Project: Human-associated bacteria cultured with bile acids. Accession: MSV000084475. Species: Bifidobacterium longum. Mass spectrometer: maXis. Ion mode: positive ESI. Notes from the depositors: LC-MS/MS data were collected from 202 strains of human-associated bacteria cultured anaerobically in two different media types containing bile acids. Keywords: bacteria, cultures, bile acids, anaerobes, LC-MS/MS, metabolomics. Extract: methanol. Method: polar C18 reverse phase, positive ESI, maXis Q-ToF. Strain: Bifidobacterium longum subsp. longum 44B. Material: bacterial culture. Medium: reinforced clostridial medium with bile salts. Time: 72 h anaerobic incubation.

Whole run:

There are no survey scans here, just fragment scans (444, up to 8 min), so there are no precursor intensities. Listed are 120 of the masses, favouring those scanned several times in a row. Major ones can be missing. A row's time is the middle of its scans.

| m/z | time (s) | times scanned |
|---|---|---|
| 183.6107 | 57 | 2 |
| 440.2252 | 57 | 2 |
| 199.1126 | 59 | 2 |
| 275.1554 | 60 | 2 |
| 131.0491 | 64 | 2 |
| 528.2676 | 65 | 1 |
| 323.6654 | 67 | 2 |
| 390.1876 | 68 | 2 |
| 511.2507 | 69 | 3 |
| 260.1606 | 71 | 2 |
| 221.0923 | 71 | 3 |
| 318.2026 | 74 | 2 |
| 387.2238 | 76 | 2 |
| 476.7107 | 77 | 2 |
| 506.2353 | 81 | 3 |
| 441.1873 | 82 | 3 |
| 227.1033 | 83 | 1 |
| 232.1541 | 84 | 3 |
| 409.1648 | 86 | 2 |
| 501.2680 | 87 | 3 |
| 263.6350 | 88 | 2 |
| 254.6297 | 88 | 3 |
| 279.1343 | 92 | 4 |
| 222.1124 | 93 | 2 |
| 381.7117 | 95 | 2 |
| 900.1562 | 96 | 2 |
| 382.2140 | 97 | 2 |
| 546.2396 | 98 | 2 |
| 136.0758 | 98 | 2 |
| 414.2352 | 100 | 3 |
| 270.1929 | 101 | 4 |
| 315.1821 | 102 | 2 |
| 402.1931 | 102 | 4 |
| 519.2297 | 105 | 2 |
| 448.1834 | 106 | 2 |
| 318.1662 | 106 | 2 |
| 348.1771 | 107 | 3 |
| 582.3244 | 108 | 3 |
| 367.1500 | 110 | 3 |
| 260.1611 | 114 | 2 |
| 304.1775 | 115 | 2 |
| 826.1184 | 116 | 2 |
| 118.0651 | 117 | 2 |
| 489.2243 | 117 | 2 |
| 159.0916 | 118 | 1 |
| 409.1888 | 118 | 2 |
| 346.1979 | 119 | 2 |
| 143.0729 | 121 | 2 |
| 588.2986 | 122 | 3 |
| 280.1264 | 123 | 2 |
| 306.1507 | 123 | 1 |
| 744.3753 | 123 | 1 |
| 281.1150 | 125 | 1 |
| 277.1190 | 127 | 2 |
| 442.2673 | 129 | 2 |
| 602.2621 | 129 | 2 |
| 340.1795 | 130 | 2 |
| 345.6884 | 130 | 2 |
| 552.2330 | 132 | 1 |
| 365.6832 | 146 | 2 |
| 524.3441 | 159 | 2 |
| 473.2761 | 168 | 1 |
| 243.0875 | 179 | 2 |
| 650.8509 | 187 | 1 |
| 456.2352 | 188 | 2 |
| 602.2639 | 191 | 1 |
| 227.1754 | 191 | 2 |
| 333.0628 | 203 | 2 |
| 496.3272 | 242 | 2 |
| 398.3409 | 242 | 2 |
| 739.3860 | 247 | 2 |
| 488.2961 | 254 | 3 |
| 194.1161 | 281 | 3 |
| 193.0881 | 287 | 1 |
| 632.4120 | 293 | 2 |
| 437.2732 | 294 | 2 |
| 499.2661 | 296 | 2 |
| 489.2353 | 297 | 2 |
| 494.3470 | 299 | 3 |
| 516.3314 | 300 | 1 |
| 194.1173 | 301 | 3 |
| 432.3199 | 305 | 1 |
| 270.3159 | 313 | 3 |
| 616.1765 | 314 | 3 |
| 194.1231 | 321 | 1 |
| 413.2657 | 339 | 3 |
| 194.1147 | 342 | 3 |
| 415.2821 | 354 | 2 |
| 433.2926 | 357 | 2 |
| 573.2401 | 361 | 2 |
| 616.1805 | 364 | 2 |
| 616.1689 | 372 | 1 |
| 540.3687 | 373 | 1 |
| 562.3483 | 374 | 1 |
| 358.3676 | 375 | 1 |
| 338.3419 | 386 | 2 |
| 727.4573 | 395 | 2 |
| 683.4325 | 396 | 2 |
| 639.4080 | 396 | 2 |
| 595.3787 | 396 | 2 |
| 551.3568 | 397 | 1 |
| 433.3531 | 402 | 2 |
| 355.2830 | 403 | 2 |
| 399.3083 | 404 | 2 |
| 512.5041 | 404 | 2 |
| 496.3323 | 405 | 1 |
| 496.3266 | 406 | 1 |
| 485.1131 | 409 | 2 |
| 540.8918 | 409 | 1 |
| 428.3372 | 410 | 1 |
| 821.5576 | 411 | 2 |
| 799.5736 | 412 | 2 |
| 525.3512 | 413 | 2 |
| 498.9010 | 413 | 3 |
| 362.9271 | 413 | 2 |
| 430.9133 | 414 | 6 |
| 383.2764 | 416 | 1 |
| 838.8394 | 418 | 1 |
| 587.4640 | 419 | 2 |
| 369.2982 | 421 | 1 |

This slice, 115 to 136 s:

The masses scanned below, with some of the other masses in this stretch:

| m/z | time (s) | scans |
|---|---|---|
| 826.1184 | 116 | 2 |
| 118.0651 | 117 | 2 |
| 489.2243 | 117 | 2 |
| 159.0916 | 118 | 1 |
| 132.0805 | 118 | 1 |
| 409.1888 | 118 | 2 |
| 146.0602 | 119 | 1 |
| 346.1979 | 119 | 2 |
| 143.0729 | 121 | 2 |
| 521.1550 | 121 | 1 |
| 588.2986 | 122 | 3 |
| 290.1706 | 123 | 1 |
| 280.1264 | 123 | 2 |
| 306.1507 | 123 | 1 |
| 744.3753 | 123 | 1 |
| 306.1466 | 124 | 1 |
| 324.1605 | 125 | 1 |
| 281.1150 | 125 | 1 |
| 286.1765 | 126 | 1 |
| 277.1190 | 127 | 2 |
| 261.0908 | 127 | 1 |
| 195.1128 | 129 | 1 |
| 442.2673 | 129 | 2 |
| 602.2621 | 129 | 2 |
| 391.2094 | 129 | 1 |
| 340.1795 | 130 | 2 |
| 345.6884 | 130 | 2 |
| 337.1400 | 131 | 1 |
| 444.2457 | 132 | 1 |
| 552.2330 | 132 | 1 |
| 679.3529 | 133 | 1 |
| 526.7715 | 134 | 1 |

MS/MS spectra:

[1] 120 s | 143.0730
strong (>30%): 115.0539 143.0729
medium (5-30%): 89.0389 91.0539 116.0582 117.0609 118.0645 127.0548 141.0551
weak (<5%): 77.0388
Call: By mass alone: 127.0548 C10H7+, 115.0539 C9H7+, 89.0389 C7H5+.

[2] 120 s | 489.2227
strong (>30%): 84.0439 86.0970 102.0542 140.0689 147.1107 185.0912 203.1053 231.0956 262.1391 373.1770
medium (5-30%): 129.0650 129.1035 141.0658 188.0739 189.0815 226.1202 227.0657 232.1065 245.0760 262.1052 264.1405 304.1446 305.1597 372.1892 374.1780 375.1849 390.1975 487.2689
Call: By mass alone: 141.0658 C6H9N2O2+, 129.1035 C6H13N2O+, 102.0542 C4H8NO2+, 86.0970 C5H12N+, 84.0439 C4H6NO+. Commonly read as 86.0970 (leucine or isoleucine immonium), 84.0439 (glutamate or glutamine fragment), though other structures fit.

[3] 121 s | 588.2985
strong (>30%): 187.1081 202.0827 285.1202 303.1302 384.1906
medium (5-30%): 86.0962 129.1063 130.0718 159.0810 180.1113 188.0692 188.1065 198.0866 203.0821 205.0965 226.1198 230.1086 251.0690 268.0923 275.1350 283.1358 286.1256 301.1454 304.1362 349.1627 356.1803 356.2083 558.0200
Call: Best ion formula, uncertain: C24H42N7O10+. This scan alone may not settle the call. Confidence 0.65.
Assigned peaks:
- 86.0962 = C5H12N+
- 159.0810 = C11H11O+
- 187.1081 = C8H15N2O3+
- 188.0692 = C7H6N7+
- 188.1065 = C12H14NO+
- 202.0827 = C7H12N3O4+
- 203.0821 = C11H11N2O2+
- 226.1198 = C10H16N3O3+
- 251.0690 = C12H7N6O+
- 268.0923 = C11H14N3O5+
- 275.1350 = C10H19N4O5+
- 283.1358 = C7H19N6O6+
- 356.2083 = C18H30NO6+

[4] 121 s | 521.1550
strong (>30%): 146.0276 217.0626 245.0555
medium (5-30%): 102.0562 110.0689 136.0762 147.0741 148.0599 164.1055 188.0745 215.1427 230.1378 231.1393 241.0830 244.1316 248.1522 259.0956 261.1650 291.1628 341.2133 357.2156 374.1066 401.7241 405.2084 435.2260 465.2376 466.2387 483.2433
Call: By mass alone: 136.0762 C8H10NO+.

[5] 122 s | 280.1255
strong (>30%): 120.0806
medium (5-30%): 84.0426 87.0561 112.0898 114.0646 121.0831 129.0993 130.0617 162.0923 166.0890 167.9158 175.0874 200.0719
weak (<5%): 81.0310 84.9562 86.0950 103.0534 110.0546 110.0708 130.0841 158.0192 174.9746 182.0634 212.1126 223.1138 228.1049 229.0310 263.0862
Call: By mass alone: 120.0806 C8H10N+, 87.0561 C3H7N2O+. Commonly read as 120.0806 (phenylalanine immonium), though other structures fit.

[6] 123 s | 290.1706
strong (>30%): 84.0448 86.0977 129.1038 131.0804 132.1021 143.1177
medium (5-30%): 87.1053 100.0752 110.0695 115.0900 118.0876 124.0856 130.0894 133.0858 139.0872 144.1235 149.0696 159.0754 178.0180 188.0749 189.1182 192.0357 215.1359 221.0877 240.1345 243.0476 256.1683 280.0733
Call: The ion is C12H24N3O5+.

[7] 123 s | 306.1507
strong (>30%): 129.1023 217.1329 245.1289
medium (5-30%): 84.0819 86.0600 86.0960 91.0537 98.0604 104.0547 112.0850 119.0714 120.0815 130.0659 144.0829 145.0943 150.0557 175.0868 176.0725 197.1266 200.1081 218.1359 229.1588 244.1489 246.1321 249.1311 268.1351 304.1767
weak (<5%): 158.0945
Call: By mass alone: 130.0659 C9H8N+, 120.0815 C8H10N+, 119.0714 C5H11O3+, 98.0604 C5H8NO+, 91.0537 C7H7+, 86.0960 C5H12N+, 86.0600 C4H8NO+, 84.0819 C5H10N+. Commonly read as 120.0815 (phenylalanine immonium), though other structures fit.

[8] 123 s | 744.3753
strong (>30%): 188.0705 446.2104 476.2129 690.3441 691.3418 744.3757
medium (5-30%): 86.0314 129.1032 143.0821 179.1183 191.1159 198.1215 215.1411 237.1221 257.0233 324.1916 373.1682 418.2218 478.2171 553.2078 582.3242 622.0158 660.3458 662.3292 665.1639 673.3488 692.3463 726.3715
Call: Mass differences fit 3 H2O to 690.3441, C6H10O5 to 582.3242. By mass alone: 129.1032 C6H13N2O+.

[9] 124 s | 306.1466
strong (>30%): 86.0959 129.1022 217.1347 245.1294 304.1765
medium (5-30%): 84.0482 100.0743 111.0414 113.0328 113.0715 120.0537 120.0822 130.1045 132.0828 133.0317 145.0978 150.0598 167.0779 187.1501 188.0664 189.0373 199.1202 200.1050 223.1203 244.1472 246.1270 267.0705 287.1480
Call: Best ion formula, uncertain: C12H24N3O4S+. This scan alone may not settle the call.

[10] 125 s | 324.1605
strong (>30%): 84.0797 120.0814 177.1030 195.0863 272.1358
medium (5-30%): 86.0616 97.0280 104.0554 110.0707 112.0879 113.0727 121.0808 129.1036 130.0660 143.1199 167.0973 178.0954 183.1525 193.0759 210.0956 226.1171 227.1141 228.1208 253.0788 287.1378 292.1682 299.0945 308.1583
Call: Best ion formula, uncertain: C20H22NO3+. This scan alone may not settle the call. Much of the strong signal is not assigned to this ion.

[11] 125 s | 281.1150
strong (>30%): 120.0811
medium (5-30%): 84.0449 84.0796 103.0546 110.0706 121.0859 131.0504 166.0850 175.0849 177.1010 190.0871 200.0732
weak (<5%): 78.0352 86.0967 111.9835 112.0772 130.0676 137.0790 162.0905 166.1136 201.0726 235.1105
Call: [M+H]+ of C13H16N2O5; probably Asp-Phe, NC(CC(=O)O)C(=O)NC(Cc1ccccc1)C(=O)O or a near isomer. This scan alone may not settle the call. Confidence 0.77.
Structure candidates for C13H16N2O5 [M+H]+, most likely first:
- 0.45 Asp-Phe, NC(CC(=O)O)C(=O)NC(Cc1ccccc1)C(=O)O
- 0.13 H-phe-asp-oh, NC(Cc1ccccc1)C(=O)NC(CC(=O)O)C(=O)O
- 0.42 none of these
Assigned peaks:
- 84.0449 = C4H6NO+ (C9H11NO4 lost)
- 86.0967 = C5H12N+ (C8H5NO5 lost)
- 103.0546 = C8H7+ (C5H10N2O5 lost)
- 120.0811 = C8H10N+ (C5H7NO5 lost)
- 190.0871 = C11H12NO2+ (C2H5NO3 lost)

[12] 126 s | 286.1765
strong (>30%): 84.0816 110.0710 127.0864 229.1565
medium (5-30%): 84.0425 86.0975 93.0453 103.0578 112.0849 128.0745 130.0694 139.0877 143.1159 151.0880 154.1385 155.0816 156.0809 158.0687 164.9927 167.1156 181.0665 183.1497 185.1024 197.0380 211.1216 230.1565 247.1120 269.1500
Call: Ion C13H24N3O4+, likely [M+H]+ of C13H23N3O4; structure open. Confidence 0.78.
Structure candidates for C13H23N3O4 [M+H]+, most likely first:
- 0.23 Gly-Pro-Leu, CC(C)CC(NC(=O)C1CCCN1C(=O)CN)C(=O)O
- 0.12 Gly-Pro-Ile, CCC(C)C(NC(=O)C1CCCN1C(=O)CN)C(=O)O
- 0.04 CC(C)CC(NC(=O)N1CCCC(C(N)=O)C1)C(=O)O
- 0.61 none of these
Assigned peaks:
- 84.0816 = C5H10N+
- 86.0975 = C5H12N+
- 93.0453 = C5H5N2+ (C8H19NO4 lost)
- 110.0710 = C5H8N3+ (C8H16O4 lost)
- 127.0864 = C6H11N2O+ (C7H13NO3 lost)
- 139.0877 = C7H11N2O+ (C6H13NO3 lost)
- 155.0816 = C7H11N2O2+ (C6H13NO2 lost)
- 156.0809 = C11H10N+
- 183.1497 = C10H19N2O+ (C3H5NO3 lost)
- 211.1216 = C11H17NO3+•
- 269.1500 = C13H21N2O4+ (NH3 lost)

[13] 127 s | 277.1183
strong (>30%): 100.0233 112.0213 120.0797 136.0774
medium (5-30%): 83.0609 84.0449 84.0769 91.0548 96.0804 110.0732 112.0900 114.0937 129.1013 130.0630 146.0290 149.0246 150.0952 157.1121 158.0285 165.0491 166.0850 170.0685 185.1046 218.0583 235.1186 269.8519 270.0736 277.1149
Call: Best ion formula, uncertain: C14H17N2O4+. This scan alone may not settle the call.

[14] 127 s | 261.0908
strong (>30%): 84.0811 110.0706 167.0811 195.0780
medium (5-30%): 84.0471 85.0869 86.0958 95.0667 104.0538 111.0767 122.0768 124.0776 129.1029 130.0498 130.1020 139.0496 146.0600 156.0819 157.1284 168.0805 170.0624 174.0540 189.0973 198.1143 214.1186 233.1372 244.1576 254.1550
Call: Best ion formula, uncertain: C10H17N2O4S+.

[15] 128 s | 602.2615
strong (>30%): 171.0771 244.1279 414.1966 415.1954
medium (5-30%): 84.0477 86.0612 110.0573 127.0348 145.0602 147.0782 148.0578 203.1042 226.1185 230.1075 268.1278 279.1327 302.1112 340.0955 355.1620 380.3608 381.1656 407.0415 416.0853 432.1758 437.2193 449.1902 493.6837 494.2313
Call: By mass alone: 145.0602 C5H9N2O3+.

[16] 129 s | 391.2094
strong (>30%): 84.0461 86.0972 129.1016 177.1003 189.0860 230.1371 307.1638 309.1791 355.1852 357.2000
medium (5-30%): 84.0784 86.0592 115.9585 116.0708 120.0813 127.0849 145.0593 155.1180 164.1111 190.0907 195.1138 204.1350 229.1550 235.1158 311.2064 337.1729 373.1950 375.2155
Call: Best ion formula, uncertain: C17H31N2O8+. This scan alone may not settle the call.

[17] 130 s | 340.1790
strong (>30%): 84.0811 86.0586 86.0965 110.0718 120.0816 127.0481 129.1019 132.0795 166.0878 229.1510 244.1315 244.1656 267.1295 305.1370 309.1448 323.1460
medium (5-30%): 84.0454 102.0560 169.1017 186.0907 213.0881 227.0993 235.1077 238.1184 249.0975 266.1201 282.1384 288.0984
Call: Tentatively Alogliptin, Cn1c(=O)cc(N2CCCC(N)C2)n(Cc2ccccc2C#N)c1=O or a related isomer (C18H21N5O2, [M+H]+). This scan alone may not settle the call. Confidence 0.68.
Structure candidates for C18H21N5O2 [M+H]+, most likely first:
- 0.35 Alogliptin, Cn1c(=O)cc(N2CCCC(N)C2)n(Cc2ccccc2C#N)c1=O
- 0.65 none of these
Assigned peaks:
- 84.0454 = C4H6NO+
- 84.0811 = C5H10N+
- 86.0965 = C5H12N+
- 102.0560 = C4H8NO2+
- 110.0718 = C5H8N3+
- 120.0816 = C8H10N+
- 129.1019 = C6H13N2O+
- 169.1017 = C13H13+ (C5H9N5O2 lost)
- 235.1077 = C10H13N5O2+•
- 244.1315 = C13H16N4O+•
- 282.1384 = C17H18N2O2+•

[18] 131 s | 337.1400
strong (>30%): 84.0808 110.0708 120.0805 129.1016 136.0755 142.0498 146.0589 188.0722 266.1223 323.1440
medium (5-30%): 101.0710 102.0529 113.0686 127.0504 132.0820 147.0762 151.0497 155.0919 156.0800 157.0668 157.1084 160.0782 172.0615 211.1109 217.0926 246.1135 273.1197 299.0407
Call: Best ion formula, uncertain: C16H21N2O6+. This scan alone may not settle the call.

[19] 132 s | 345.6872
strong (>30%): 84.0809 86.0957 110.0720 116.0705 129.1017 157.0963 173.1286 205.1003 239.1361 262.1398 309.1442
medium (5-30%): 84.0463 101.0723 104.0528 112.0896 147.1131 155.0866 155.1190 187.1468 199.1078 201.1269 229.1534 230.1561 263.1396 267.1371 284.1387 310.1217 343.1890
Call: By mass alone: 116.0705 C5H10NO2+, 86.0957 C5H12N+, 84.0809 C5H10N+. Commonly read as 86.0957 (leucine or isoleucine immonium), 84.0809 (lysine or pipecolate immonium), though other structures fit.

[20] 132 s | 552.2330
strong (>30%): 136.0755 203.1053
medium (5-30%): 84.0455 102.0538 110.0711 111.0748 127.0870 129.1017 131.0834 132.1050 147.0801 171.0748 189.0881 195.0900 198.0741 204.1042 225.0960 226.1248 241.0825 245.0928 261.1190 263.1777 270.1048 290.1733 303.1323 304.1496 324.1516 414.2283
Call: Ion C24H34N5O10+, likely [M+H]+ of C24H33N5O10; structure open. This scan alone may not settle the call. Confidence 0.77.
Structure candidates for C24H33N5O10 [M+H]+, most likely first:
- 0.39 CC(NC(=O)C(N)CC(=O)O)C(=O)NC(Cc1ccc(O)cc1)C(=O)N1CCCC1C(=O)NC(CO)C(=O)O
- 0.61 none of these
Assigned peaks:
- 84.0455 = C4H6NO+
- 110.0711 = C5H8N3+
- 127.0870 = C6H11N2O+
- 129.1017 = C6H13N2O+
- 136.0755 = C8H10NO+
- 147.0801 = C10H11O+
- 189.0881 = C7H13N2O4+
- 195.0900 = C10H13NO3+•
- 203.1053 = C11H13N3O+•
- 241.0825 = C10H13N2O5+
- 245.0928 = C13H13N2O3+
- 261.1190 = C9H17N4O5+
- 270.1048 = C6H16N5O7+
- 304.1496 = C12H22N3O6+

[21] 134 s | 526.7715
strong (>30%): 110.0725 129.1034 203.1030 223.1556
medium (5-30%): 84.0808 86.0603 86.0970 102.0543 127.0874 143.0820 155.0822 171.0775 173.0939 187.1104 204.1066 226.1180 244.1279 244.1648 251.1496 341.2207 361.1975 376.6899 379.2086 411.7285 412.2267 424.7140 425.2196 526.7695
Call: By mass alone: 129.1034 C6H13N2O+, 127.0874 C6H11N2O+, 102.0543 C4H8NO2+, 86.0970 C5H12N+, 86.0603 C4H8NO+, 84.0808 C5H10N+. Commonly read as 84.0808 (lysine or pipecolate immonium), though other structures fit.

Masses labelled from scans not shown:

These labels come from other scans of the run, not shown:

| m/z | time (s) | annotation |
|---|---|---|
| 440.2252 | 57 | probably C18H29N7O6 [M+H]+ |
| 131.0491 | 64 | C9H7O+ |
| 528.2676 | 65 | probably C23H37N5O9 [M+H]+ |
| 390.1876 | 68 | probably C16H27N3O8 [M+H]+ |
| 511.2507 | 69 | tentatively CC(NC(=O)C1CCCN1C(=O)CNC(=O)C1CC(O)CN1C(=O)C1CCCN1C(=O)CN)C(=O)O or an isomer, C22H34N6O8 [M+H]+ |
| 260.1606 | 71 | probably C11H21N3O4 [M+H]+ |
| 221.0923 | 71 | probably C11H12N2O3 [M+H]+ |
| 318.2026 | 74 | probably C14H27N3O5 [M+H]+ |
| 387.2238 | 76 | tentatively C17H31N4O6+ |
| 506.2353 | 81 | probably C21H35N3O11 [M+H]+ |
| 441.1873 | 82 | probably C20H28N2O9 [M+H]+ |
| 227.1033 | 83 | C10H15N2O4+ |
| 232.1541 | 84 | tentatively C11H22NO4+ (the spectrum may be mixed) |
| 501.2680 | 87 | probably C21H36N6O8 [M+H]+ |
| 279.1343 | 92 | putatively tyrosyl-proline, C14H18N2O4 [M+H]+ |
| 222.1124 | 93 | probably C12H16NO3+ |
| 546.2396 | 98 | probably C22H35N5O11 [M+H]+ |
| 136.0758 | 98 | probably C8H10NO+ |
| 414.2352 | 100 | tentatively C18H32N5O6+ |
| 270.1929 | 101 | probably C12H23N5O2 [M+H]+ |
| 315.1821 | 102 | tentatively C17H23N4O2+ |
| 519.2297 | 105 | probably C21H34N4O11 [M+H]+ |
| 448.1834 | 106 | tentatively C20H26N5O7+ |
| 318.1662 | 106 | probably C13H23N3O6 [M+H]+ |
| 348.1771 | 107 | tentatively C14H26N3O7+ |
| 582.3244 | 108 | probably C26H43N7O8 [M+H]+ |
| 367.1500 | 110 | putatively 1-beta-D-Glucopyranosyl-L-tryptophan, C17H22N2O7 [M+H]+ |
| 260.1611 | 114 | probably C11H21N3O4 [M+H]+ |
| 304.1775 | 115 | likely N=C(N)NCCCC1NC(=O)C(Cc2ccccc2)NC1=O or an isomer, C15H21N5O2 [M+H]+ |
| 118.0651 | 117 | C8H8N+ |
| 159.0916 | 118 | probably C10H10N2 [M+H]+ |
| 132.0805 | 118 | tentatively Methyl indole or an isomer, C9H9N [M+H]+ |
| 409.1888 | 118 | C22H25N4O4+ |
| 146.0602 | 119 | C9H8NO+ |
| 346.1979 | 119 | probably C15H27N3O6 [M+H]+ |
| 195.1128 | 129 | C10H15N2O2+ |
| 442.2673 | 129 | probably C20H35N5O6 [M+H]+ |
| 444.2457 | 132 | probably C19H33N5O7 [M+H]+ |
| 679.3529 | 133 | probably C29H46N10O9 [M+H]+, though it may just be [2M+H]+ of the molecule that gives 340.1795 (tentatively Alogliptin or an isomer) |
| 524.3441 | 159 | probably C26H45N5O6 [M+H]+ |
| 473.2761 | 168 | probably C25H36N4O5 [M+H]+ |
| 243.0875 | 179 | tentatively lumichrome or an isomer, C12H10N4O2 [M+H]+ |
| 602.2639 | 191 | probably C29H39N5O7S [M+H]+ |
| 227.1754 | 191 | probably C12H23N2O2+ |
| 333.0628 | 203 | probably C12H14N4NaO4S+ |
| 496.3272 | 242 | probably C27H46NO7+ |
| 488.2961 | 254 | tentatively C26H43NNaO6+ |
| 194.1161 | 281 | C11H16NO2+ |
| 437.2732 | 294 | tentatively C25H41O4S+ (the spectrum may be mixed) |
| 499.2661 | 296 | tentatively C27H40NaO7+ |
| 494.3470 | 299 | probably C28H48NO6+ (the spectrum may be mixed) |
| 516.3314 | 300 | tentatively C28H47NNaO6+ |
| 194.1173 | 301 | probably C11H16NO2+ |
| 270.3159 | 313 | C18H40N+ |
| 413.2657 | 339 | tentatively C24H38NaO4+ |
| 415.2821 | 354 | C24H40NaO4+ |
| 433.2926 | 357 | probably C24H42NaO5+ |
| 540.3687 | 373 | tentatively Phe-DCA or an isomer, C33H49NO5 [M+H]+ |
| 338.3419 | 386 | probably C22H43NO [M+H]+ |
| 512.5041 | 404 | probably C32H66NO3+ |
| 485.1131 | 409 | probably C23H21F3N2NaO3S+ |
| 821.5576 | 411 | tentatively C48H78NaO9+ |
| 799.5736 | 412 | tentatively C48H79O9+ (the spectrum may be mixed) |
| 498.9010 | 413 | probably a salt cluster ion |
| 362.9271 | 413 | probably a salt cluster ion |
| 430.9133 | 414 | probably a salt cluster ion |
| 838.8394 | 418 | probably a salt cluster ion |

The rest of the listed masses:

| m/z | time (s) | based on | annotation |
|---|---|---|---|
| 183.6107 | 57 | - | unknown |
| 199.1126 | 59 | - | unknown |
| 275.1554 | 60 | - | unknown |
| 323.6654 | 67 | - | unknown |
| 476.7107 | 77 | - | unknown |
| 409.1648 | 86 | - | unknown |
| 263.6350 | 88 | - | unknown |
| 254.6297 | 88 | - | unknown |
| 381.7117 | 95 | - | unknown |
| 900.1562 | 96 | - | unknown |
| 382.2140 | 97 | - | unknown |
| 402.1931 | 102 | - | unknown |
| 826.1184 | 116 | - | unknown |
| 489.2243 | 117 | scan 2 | unknown |
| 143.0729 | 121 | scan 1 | unknown |
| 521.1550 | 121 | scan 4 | unknown |
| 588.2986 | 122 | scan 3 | tentatively C24H42N7O10+ |
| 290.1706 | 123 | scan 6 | probably C12H24N3O5+ |
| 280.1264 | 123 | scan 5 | unknown |
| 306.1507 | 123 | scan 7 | unknown |
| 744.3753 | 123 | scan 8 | unknown |
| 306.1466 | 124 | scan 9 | tentatively C12H24N3O4S+ |
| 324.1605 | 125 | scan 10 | tentatively C20H22NO3+ (the spectrum may be mixed) |
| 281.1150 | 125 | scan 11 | likely Asp-Phe or an isomer, C13H16N2O5 [M+H]+ |
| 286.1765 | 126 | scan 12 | probably C13H23N3O4 [M+H]+ |
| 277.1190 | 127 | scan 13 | tentatively C14H17N2O4+ |
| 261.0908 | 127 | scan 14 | tentatively C10H17N2O4S+ |
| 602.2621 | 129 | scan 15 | unknown |
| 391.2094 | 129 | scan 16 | tentatively C17H31N2O8+ |
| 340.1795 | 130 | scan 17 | tentatively Alogliptin or an isomer, C18H21N5O2 [M+H]+ |
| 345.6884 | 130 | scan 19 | unknown |
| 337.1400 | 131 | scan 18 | tentatively C16H21N2O6+ |
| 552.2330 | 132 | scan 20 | probably C24H33N5O10 [M+H]+ |
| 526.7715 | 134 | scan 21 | unknown |
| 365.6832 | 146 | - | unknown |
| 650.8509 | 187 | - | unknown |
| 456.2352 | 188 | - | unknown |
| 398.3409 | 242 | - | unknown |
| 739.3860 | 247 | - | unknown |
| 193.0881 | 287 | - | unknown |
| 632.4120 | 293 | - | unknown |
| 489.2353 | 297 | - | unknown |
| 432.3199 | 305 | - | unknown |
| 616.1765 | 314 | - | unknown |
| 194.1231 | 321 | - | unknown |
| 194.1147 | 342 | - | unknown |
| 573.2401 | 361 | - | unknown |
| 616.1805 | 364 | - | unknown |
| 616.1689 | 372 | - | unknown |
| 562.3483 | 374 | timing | probably [M+Na]+ of the molecule that gives 540.3687 (tentatively Phe-DCA or an isomer) |
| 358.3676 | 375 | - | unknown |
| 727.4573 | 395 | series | likely an ethoxylated polymer, in a series 44.026 Da apart in neutral mass |
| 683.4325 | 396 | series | likely an ethoxylated polymer, in a series 44.026 Da apart in neutral mass |
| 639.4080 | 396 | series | likely an ethoxylated polymer, in a series 44.026 Da apart in neutral mass |
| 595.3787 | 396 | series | likely an ethoxylated polymer, in a series 44.026 Da apart in neutral mass |
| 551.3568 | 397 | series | likely an ethoxylated polymer, in a series 44.026 Da apart in neutral mass |
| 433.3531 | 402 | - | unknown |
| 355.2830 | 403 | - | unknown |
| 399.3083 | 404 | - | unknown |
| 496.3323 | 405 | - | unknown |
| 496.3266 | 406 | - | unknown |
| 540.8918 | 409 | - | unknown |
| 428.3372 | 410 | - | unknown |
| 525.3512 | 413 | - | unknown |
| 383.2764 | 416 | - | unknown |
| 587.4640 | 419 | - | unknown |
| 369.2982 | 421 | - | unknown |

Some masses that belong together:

- At 373 s, 2 masses probably come from one molecule, tentatively Phe-DCA or an isomer (C33H49NO5): 540.3687 [M+H]+ and 562.3483 [M+Na]+.